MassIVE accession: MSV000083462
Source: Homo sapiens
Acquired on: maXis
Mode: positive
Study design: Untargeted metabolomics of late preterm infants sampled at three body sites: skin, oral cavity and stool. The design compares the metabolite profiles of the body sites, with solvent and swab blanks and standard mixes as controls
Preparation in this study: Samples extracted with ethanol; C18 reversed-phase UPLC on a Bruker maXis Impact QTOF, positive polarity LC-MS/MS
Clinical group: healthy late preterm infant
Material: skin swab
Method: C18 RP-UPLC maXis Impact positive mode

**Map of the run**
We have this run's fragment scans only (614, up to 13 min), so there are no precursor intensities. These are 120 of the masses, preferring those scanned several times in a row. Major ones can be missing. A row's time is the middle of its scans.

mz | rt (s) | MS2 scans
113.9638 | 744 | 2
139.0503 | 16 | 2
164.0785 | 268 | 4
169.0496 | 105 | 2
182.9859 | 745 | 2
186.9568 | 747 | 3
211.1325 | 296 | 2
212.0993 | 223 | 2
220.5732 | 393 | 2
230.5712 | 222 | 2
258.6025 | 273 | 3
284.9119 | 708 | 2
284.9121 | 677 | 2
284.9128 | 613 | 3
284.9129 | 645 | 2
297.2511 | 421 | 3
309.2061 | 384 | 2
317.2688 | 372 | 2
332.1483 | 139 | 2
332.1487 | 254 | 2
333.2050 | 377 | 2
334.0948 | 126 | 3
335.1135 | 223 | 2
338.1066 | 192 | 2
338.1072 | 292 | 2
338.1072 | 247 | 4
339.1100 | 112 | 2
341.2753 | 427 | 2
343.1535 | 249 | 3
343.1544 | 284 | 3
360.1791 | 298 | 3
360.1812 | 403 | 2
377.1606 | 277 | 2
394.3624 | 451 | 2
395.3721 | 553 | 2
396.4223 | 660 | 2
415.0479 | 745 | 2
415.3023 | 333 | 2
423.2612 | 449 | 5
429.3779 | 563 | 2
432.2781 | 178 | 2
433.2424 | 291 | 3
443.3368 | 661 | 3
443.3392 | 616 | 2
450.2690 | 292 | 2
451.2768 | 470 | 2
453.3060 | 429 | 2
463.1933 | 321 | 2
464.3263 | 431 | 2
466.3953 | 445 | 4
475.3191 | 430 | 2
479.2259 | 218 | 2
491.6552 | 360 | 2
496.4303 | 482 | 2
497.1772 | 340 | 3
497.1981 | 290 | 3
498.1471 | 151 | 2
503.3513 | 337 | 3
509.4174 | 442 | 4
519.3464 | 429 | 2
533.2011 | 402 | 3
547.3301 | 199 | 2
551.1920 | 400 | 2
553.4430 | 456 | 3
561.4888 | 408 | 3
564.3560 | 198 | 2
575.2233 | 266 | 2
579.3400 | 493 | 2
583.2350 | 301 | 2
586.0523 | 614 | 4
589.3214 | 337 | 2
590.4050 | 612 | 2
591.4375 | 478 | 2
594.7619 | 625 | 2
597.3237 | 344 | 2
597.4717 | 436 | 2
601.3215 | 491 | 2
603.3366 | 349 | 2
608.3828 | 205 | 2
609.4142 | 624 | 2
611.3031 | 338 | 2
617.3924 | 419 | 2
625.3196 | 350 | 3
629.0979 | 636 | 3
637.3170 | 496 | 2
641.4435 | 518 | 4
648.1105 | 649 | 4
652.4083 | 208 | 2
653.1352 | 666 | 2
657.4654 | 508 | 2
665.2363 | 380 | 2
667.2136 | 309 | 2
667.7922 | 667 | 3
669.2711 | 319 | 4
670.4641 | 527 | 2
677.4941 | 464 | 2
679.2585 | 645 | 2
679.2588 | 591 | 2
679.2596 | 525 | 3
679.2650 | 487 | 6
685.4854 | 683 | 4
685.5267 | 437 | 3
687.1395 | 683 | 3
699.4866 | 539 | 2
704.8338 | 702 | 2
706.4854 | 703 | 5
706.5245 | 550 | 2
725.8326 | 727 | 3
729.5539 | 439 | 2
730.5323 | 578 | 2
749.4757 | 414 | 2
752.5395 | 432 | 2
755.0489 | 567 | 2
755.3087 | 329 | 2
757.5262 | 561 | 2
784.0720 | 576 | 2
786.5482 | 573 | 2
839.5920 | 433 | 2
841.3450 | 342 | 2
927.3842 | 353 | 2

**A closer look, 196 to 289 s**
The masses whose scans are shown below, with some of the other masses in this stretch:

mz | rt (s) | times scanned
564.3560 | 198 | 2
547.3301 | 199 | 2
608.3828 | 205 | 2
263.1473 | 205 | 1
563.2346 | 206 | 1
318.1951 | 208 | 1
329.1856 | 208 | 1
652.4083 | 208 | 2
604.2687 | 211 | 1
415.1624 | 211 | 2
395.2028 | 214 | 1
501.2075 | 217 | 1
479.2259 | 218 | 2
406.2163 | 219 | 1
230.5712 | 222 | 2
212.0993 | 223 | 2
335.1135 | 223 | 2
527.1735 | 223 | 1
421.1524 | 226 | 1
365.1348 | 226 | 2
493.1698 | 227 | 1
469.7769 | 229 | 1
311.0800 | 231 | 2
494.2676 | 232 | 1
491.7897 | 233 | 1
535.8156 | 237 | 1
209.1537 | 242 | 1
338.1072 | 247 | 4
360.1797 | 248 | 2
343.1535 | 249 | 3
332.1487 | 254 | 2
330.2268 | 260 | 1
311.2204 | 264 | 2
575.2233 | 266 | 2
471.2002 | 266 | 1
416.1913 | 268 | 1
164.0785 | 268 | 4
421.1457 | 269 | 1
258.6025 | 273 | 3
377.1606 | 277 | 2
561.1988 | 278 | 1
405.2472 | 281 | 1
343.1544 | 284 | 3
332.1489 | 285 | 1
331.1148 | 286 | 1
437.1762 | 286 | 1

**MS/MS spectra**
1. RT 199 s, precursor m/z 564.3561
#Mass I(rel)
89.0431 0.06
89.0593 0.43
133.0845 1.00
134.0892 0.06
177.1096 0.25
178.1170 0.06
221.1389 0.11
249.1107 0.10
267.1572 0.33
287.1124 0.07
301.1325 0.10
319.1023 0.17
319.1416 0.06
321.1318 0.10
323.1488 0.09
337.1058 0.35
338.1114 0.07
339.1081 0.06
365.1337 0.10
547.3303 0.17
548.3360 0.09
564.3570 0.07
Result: Likely dodecaethylene glycol, OCCOCCOCCOCCOCCOCCOCCOCCOCCOCCOCCOCCO (C24H50O13, [M+NH4]+).
Peak assignments:
  564.3570 = precursor
  547.3303 = C24H51O13+ (loss of NH3)
  365.1337 = C11H25O13+ (loss of C13H29N)
  287.1124 = C13H19O7+
  267.1572 = C15H23O4+
  249.1107 = C14H17O4+
  221.1389 = C10H21O5+
  133.0845 = C6H13O3+
  89.0593 = C4H9O2+
Chance of each structure for C24H50O13 [M+NH4]+:
  dodecaethylene glycol, OCCOCCOCCOCCOCCOCCOCCOCCOCCOCCOCCOCCO: 82%
  something else: 18%

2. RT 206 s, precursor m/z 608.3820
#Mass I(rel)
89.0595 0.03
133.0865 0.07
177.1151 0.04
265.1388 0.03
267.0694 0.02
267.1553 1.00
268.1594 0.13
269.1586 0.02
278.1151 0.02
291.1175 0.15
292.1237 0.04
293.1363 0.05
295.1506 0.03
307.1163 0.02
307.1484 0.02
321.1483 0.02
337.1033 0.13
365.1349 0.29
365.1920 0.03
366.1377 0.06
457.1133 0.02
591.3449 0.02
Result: Best ion formula, uncertain: C26H58NO14+. Some main peaks are unassigned, so the spectrum may be mixed.

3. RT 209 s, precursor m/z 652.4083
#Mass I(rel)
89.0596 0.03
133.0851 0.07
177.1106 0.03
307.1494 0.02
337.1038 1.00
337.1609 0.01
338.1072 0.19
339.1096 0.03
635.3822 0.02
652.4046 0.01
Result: Best ion formula, uncertain: C28H62NO15+.

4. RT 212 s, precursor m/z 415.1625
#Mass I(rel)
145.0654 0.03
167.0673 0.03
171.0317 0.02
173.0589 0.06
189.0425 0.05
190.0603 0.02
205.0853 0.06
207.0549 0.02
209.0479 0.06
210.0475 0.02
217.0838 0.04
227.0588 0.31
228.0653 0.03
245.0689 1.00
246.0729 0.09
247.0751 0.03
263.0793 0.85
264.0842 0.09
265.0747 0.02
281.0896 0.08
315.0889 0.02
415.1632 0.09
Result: Best ion formula, uncertain: C19H27O10+. Possibly formed in the source.
Peak assignments:
  415.1632 = precursor
  281.0896 = C10H17O9+ (loss of C9H10O)
  263.0793 = C10H15O8+ (loss of C9H12O2)
  245.0689 = C10H13O7+ (loss of C9H14O3)
  217.0838 = C13H13O3+ (loss of C6H14O7)
  205.0853 = C12H13O3+
  173.0589 = C11H9O2+

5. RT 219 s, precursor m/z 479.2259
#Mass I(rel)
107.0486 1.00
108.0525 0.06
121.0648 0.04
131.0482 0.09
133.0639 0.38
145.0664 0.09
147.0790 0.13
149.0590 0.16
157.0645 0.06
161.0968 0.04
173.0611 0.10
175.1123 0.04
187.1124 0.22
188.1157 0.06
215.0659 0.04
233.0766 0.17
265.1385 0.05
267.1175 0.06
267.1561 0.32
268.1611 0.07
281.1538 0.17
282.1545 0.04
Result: Tentatively OCC1OC(OC(CCc2ccc(O)cc2)CC(O)CCc2ccc(O)cc2)C(O)C(O)C1O or a related isomer (C25H34O9, [M+H]+).
Peak assignments:
  281.1538 = C19H21O2+ (loss of C6H14O7)
  187.1124 = C13H15O+
  173.0611 = C11H9O2+
  161.0968 = C11H13O+
  157.0645 = C11H9O+
  149.0590 = C9H9O2+
  147.0790 = C10H11O+
  145.0664 = C10H9O+
  133.0639 = C9H9O+
  131.0482 = C9H7O+
  107.0486 = C7H7O+
Chance of each structure for C25H34O9 [M+H]+:
  OCC1OC(OC(CCc2ccc(O)cc2)CC(O)CCc2ccc(O)cc2)C(O)C(O)C1O: 24%
  something else: 76%

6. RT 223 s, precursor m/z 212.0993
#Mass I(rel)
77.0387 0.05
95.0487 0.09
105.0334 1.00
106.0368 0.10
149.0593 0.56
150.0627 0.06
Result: Likely 2-(2-Hydroxyethoxy)ethyl benzoate, O=C(OCCOCCO)c1ccccc1 (C11H14O4, [M+H]+). The selected precursor is its M+1 isotope peak.

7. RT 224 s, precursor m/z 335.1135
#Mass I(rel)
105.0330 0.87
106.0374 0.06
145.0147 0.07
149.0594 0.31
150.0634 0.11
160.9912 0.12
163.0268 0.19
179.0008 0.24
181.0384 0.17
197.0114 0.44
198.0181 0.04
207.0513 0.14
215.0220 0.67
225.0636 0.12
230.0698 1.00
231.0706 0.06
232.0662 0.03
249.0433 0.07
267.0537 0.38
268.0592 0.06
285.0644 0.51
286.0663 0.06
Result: Likely metal adduct ion.

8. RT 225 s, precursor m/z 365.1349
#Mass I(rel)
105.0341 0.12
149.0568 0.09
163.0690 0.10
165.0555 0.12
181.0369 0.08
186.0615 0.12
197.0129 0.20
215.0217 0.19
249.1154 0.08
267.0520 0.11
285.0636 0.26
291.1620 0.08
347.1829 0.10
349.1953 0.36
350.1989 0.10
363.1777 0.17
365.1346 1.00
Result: Best ion formula, uncertain: C20H22NaO5+. This scan alone may not settle the call.

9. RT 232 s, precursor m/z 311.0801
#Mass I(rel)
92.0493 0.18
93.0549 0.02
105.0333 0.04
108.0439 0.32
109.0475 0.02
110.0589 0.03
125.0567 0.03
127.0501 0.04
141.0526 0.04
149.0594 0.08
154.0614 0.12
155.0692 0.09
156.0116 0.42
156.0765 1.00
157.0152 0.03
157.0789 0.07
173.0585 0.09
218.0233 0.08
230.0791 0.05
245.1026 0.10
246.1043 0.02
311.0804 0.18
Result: Likely Sulfadimethoxine, COc1cc(NS(=O)(=O)c2ccc(N)cc2)nc(OC)n1 (C12H14N4O4S, [M+H]+). Likely class: Benzene and substituted derivatives.
Peak assignments:
  311.0804 = precursor
  245.1026 = C12H13N4O2+ (loss of H2O2S)
  218.0233 = C6H8N3O4S+ (loss of C6H7N)
  156.0765 = C6H10N3O2+ (loss of C6H5NO2S)
  156.0116 = C6H6NO2S+ (loss of C6H9N3O2)
  154.0614 = C6H8N3O2+ (loss of C6H7NO2S)
  149.0594 = C9H9O2+ (loss of C3H6N4O2S)
  108.0439 = C6H6NO+
  105.0333 = C7H5O+
  92.0493 = C6H6N+
Chance of each structure for C12H14N4O4S [M+H]+:
  Sulfadimethoxine, COc1cc(NS(=O)(=O)c2ccc(N)cc2)nc(OC)n1: 79%
  sulphamoprine, COc1cc(OC)nc(NS(=O)(=O)c2ccc(N)cc2)n1: 9%
  Sulfadoxine, COc1ncnc(NS(=O)(=O)c2ccc(N)cc2)c1OC: 5%
  something else: 7%

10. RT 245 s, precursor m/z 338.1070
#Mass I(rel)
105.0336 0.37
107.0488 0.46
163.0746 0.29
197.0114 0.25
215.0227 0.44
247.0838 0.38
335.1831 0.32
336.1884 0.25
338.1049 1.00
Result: Best ion formula, uncertain: C18H18NaO5+. The selected precursor is its M+1 isotope peak.

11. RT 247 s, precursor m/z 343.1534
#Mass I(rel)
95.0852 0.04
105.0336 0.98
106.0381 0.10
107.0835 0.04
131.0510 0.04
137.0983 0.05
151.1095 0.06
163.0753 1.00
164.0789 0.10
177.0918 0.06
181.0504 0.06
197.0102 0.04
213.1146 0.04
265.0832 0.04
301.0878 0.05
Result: Tentatively Di(propylene glycol) dibenzoate, CC(COCC(C)OC(=O)c1ccccc1)OC(=O)c1ccccc1 (C20H22O5, [M+H]+).
Peak assignments:
  181.0504 = C9H9O4+ (loss of C11H14O)
  177.0918 = C11H13O2+ (loss of C9H10O3)
  163.0753 = C10H11O2+ (loss of C10H12O3)
  137.0983 = C9H13O+
  131.0510 = C9H7O+
  105.0336 = C7H5O+
  95.0852 = C7H11+
Chance of each structure for C20H22O5 [M+H]+:
  Di(propylene glycol) dibenzoate, CC(COCC(C)OC(=O)c1ccccc1)OC(=O)c1ccccc1: 59%
  2-(2-benzoyloxypropoxy)propyl benzoate, CC(COC(=O)c1ccccc1)OCC(C)OC(=O)c1ccccc1: 11%
  3-(3-benzoyloxypropoxy)propyl benzoate, O=C(OCCCOCCCOC(=O)c1ccccc1)c1ccccc1: 10%
  2-(1-benzoyloxypropan-2-yloxy)propyl benzoate, CC(COC(=O)c1ccccc1)OC(C)COC(=O)c1ccccc1: 9%
  something else: 11%

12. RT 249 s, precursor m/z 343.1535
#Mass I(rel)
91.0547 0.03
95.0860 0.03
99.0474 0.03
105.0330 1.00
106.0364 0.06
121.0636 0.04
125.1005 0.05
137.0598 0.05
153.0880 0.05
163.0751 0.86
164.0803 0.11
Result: Tentatively Di(propylene glycol) dibenzoate, CC(COCC(C)OC(=O)c1ccccc1)OC(=O)c1ccccc1 (C20H22O5, [M+H]+). Likely class: Benzene and substituted derivatives.
Peak assignments:
  163.0751 = C10H11O2+ (loss of C10H12O3)
  137.0598 = C8H9O2+
  105.0330 = C7H5O+
Chance of each structure for C20H22O5 [M+H]+:
  Di(propylene glycol) dibenzoate, CC(COCC(C)OC(=O)c1ccccc1)OC(=O)c1ccccc1: 60%
  2-(2-benzoyloxypropoxy)propyl benzoate, CC(COC(=O)c1ccccc1)OCC(C)OC(=O)c1ccccc1: 11%
  3-(3-benzoyloxypropoxy)propyl benzoate, O=C(OCCCOCCCOC(=O)c1ccccc1)c1ccccc1: 10%
  2-(1-benzoyloxypropan-2-yloxy)propyl benzoate, CC(COC(=O)c1ccccc1)OC(C)COC(=O)c1ccccc1: 9%
  something else: 10%

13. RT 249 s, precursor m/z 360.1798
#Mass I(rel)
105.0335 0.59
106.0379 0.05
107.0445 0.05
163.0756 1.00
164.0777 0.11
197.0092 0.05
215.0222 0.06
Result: Comes out with scan 11, and together they fit one molecule, C20H22O5, as [M+H]+ there and [M+NH4]+ here. Tentatively Di(propylene glycol) dibenzoate, CC(COCC(C)OC(=O)c1ccccc1)OC(=O)c1ccccc1 (C20H22O5, [M+NH4]+).
Peak assignments:
  163.0756 = C10H11O2+ (loss of C10H15NO3)
  105.0335 = C7H5O+
Chance of each structure for C20H22O5 [M+NH4]+:
  Di(propylene glycol) dibenzoate, CC(COCC(C)OC(=O)c1ccccc1)OC(=O)c1ccccc1: 63%
  2-(2-benzoyloxypropoxy)propyl benzoate, CC(COC(=O)c1ccccc1)OCC(C)OC(=O)c1ccccc1: 14%
  2-(1-benzoyloxypropan-2-yloxy)propyl benzoate, CC(COC(=O)c1ccccc1)OC(C)COC(=O)c1ccccc1: 6%
  3-(3-benzoyloxypropoxy)propyl benzoate, O=C(OCCCOCCCOC(=O)c1ccccc1)c1ccccc1: 4%
  something else: 13%

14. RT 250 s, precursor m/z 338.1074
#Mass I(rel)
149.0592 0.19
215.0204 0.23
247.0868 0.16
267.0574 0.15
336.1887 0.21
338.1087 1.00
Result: Best ion formula, uncertain: C18H18NaO5+. The selected precursor is its M+1 isotope peak.

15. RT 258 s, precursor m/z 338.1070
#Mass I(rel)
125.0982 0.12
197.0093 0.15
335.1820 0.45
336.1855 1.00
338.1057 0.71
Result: Best ion formula, uncertain: C18H18NaO5+. The selected precursor is its M+1 isotope peak.

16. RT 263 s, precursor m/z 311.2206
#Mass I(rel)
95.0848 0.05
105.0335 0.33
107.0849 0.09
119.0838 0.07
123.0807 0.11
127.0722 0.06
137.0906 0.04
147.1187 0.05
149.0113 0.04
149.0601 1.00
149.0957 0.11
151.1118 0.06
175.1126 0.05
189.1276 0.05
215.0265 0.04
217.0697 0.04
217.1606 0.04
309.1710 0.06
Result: Likely formula C18H30O4 ([M+H]+, ion C18H31O4+).
Peak assignments:
  151.1118 = C10H15O+ (loss of C8H16O3)
  149.0957 = C10H13O+ (loss of C8H18O3)
  149.0601 = C9H9O2+
  147.1187 = C11H15+ (loss of C7H16O4)
  123.0807 = C8H11O+ (loss of C10H20O3)
  107.0849 = C8H11+
  105.0335 = C7H5O+
  95.0848 = C7H11+

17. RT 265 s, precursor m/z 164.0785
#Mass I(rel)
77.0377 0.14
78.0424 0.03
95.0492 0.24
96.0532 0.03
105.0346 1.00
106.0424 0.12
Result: Composition C10H11O2+; not identified further. The selected precursor is its M+1 isotope peak.

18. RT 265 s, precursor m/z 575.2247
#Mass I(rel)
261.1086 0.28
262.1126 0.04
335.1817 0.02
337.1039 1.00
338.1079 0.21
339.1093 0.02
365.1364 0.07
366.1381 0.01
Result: Best ion formula, uncertain: C31H36NaO9+.
Peak assignments:
  261.1086 = C13H18NaO4+

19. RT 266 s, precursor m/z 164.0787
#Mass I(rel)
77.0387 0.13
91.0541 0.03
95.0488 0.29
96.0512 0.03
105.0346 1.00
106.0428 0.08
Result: Composition C10H11O2+; not identified further. The selected precursor is its M+1 isotope peak.

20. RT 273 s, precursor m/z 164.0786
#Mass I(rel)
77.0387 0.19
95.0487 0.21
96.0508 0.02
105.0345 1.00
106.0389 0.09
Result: Composition C10H11O2+; not identified further. The selected precursor is its M+1 isotope peak.

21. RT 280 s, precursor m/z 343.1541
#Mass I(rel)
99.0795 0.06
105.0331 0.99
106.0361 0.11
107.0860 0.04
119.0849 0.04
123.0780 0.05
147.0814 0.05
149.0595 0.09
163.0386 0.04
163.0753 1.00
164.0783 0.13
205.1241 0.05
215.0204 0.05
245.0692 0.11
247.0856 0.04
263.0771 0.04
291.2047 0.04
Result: Tentatively Di(propylene glycol) dibenzoate, CC(COCC(C)OC(=O)c1ccccc1)OC(=O)c1ccccc1 (C20H22O5, [M+H]+).
Peak assignments:
  205.1241 = C13H17O2+ (loss of C7H6O3)
  163.0753 = C10H11O2+ (loss of C10H12O3)
  149.0595 = C9H9O2+ (loss of C11H14O3)
  147.0814 = C10H11O+ (loss of C10H12O4)
  119.0849 = C9H11+
  107.0860 = C8H11+
  105.0331 = C7H5O+
  99.0795 = C6H11O+
Chance of each structure for C20H22O5 [M+H]+:
  Di(propylene glycol) dibenzoate, CC(COCC(C)OC(=O)c1ccccc1)OC(=O)c1ccccc1: 59%
  2-(2-benzoyloxypropoxy)propyl benzoate, CC(COC(=O)c1ccccc1)OCC(C)OC(=O)c1ccccc1: 11%
  3-(3-benzoyloxypropoxy)propyl benzoate, O=C(OCCCOCCCOC(=O)c1ccccc1)c1ccccc1: 10%
  2-(1-benzoyloxypropan-2-yloxy)propyl benzoate, CC(COC(=O)c1ccccc1)OC(C)COC(=O)c1ccccc1: 9%
  something else: 11%

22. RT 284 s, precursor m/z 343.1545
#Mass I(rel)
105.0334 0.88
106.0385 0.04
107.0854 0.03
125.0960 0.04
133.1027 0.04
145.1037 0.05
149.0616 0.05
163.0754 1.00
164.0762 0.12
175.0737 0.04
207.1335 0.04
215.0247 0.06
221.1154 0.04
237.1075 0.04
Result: Tentatively Di(propylene glycol) dibenzoate, CC(COCC(C)OC(=O)c1ccccc1)OC(=O)c1ccccc1 (C20H22O5, [M+H]+).
Peak assignments:
  163.0754 = C10H11O2+ (loss of C10H12O3)
  149.0616 = C9H9O2+ (loss of C11H14O3)
  105.0334 = C7H5O+
Chance of each structure for C20H22O5 [M+H]+:
  Di(propylene glycol) dibenzoate, CC(COCC(C)OC(=O)c1ccccc1)OC(=O)c1ccccc1: 60%
  2-(2-benzoyloxypropoxy)propyl benzoate, CC(COC(=O)c1ccccc1)OCC(C)OC(=O)c1ccccc1: 11%
  3-(3-benzoyloxypropoxy)propyl benzoate, O=C(OCCCOCCCOC(=O)c1ccccc1)c1ccccc1: 10%
  2-(1-benzoyloxypropan-2-yloxy)propyl benzoate, CC(COC(=O)c1ccccc1)OC(C)COC(=O)c1ccccc1: 9%
  something else: 10%

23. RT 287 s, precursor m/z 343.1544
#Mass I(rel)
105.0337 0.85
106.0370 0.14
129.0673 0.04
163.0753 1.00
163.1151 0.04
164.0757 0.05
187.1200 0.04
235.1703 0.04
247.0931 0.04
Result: Tentatively Di(propylene glycol) dibenzoate, CC(COCC(C)OC(=O)c1ccccc1)OC(=O)c1ccccc1 (C20H22O5, [M+H]+).
Peak assignments:
  163.0753 = C10H11O2+ (loss of C10H12O3)
  105.0337 = C7H5O+
Chance of each structure for C20H22O5 [M+H]+:
  Di(propylene glycol) dibenzoate, CC(COCC(C)OC(=O)c1ccccc1)OC(=O)c1ccccc1: 60%
  2-(2-benzoyloxypropoxy)propyl benzoate, CC(COC(=O)c1ccccc1)OCC(C)OC(=O)c1ccccc1: 11%
  3-(3-benzoyloxypropoxy)propyl benzoate, O=C(OCCCOCCCOC(=O)c1ccccc1)c1ccccc1: 10%
  2-(1-benzoyloxypropan-2-yloxy)propyl benzoate, CC(COC(=O)c1ccccc1)OC(C)COC(=O)c1ccccc1: 9%
  something else: 10%

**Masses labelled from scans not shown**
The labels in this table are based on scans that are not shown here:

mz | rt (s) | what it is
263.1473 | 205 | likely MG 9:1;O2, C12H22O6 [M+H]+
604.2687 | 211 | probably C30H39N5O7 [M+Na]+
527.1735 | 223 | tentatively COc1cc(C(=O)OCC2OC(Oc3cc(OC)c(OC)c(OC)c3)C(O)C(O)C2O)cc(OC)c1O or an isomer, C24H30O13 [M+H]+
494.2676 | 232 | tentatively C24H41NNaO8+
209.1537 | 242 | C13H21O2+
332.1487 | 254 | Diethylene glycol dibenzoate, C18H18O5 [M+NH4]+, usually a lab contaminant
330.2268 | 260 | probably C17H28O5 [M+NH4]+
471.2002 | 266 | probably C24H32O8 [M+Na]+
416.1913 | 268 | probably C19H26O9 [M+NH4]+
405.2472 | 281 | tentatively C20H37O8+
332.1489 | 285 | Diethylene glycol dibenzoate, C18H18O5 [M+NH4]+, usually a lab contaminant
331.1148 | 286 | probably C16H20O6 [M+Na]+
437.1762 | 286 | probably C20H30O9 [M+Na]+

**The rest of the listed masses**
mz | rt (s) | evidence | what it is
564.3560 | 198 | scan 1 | likely dodecaethylene glycol, C24H50O13 [M+NH4]+, usually a lab contaminant
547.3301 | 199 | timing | probably [M+H]+ of the molecule that gives 564.3560 (likely dodecaethylene glycol), usually a lab contaminant
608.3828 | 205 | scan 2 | tentatively C26H58NO14+ (the spectrum may be mixed)
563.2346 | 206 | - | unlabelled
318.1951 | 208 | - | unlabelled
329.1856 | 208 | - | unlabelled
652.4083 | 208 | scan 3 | tentatively C28H62NO15+
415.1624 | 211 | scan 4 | tentatively C19H27O10+
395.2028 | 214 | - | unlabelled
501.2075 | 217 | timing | probably [M+Na]+ of the molecule that gives 479.2259 (C25H34O9)
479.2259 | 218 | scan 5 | tentatively OCC1OC(OC(CCc2ccc(O)cc2)CC(O)CCc2ccc(O)cc2)C(O)C(O)C1O or an isomer, C25H34O9 [M+H]+
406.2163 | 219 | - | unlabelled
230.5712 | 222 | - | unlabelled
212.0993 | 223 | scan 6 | perhaps an isotope peak of C11H15O4+
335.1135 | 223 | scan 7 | probably a metal adduct ion
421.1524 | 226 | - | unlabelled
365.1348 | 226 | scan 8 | tentatively C20H22NaO5+
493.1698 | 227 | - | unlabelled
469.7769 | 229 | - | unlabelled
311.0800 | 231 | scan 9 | likely Sulfadimethoxine, C12H14N4O4S [M+H]+, often an added standard
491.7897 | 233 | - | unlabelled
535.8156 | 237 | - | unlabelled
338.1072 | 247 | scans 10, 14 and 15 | perhaps an isotope peak of C18H18NaO5+
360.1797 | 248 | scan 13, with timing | probably [M+NH4]+ of the molecule that gives 343.1535 (tentatively Di(propylene glycol) dibenzoate), usually a lab contaminant
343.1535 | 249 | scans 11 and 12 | tentatively Di(propylene glycol) dibenzoate, C20H22O5 [M+H]+, usually a lab contaminant
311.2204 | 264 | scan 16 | probably C18H30O4 [M+H]+
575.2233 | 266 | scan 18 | tentatively C31H36NaO9+
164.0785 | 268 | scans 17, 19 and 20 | perhaps an isotope peak of C10H11O2+
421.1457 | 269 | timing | probably [M+Na]+ of the molecule that gives 416.1913 (C19H26O9)
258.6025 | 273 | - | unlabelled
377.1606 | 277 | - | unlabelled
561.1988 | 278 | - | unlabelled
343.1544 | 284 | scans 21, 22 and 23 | tentatively Di(propylene glycol) dibenzoate, C20H22O5 [M+H]+, usually a lab contaminant

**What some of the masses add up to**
- At 198 s, 2 masses probably come from one molecule, likely dodecaethylene glycol (C24H50O13), usually a lab contaminant: 564.3560 [M+NH4]+ and 547.3301 [M+H]+.
- At 218 s, 2 masses probably come from one molecule, tentatively OCC1OC(OC(CCc2ccc(O)cc2)CC(O)CCc2ccc(O)cc2)C(O)C(O)C1O or an isomer (C25H34O9): 479.2259 [M+H]+ and 501.2075 [M+Na]+.
- At 249 s, 2 masses probably come from one molecule, tentatively Di(propylene glycol) dibenzoate (C20H22O5), usually a lab contaminant: 343.1535 [M+H]+ and 360.1797 [M+NH4]+.
- At 268 s, 2 masses probably come from one molecule, C19H26O9: 416.1913 [M+NH4]+ and 421.1457 [M+Na]+.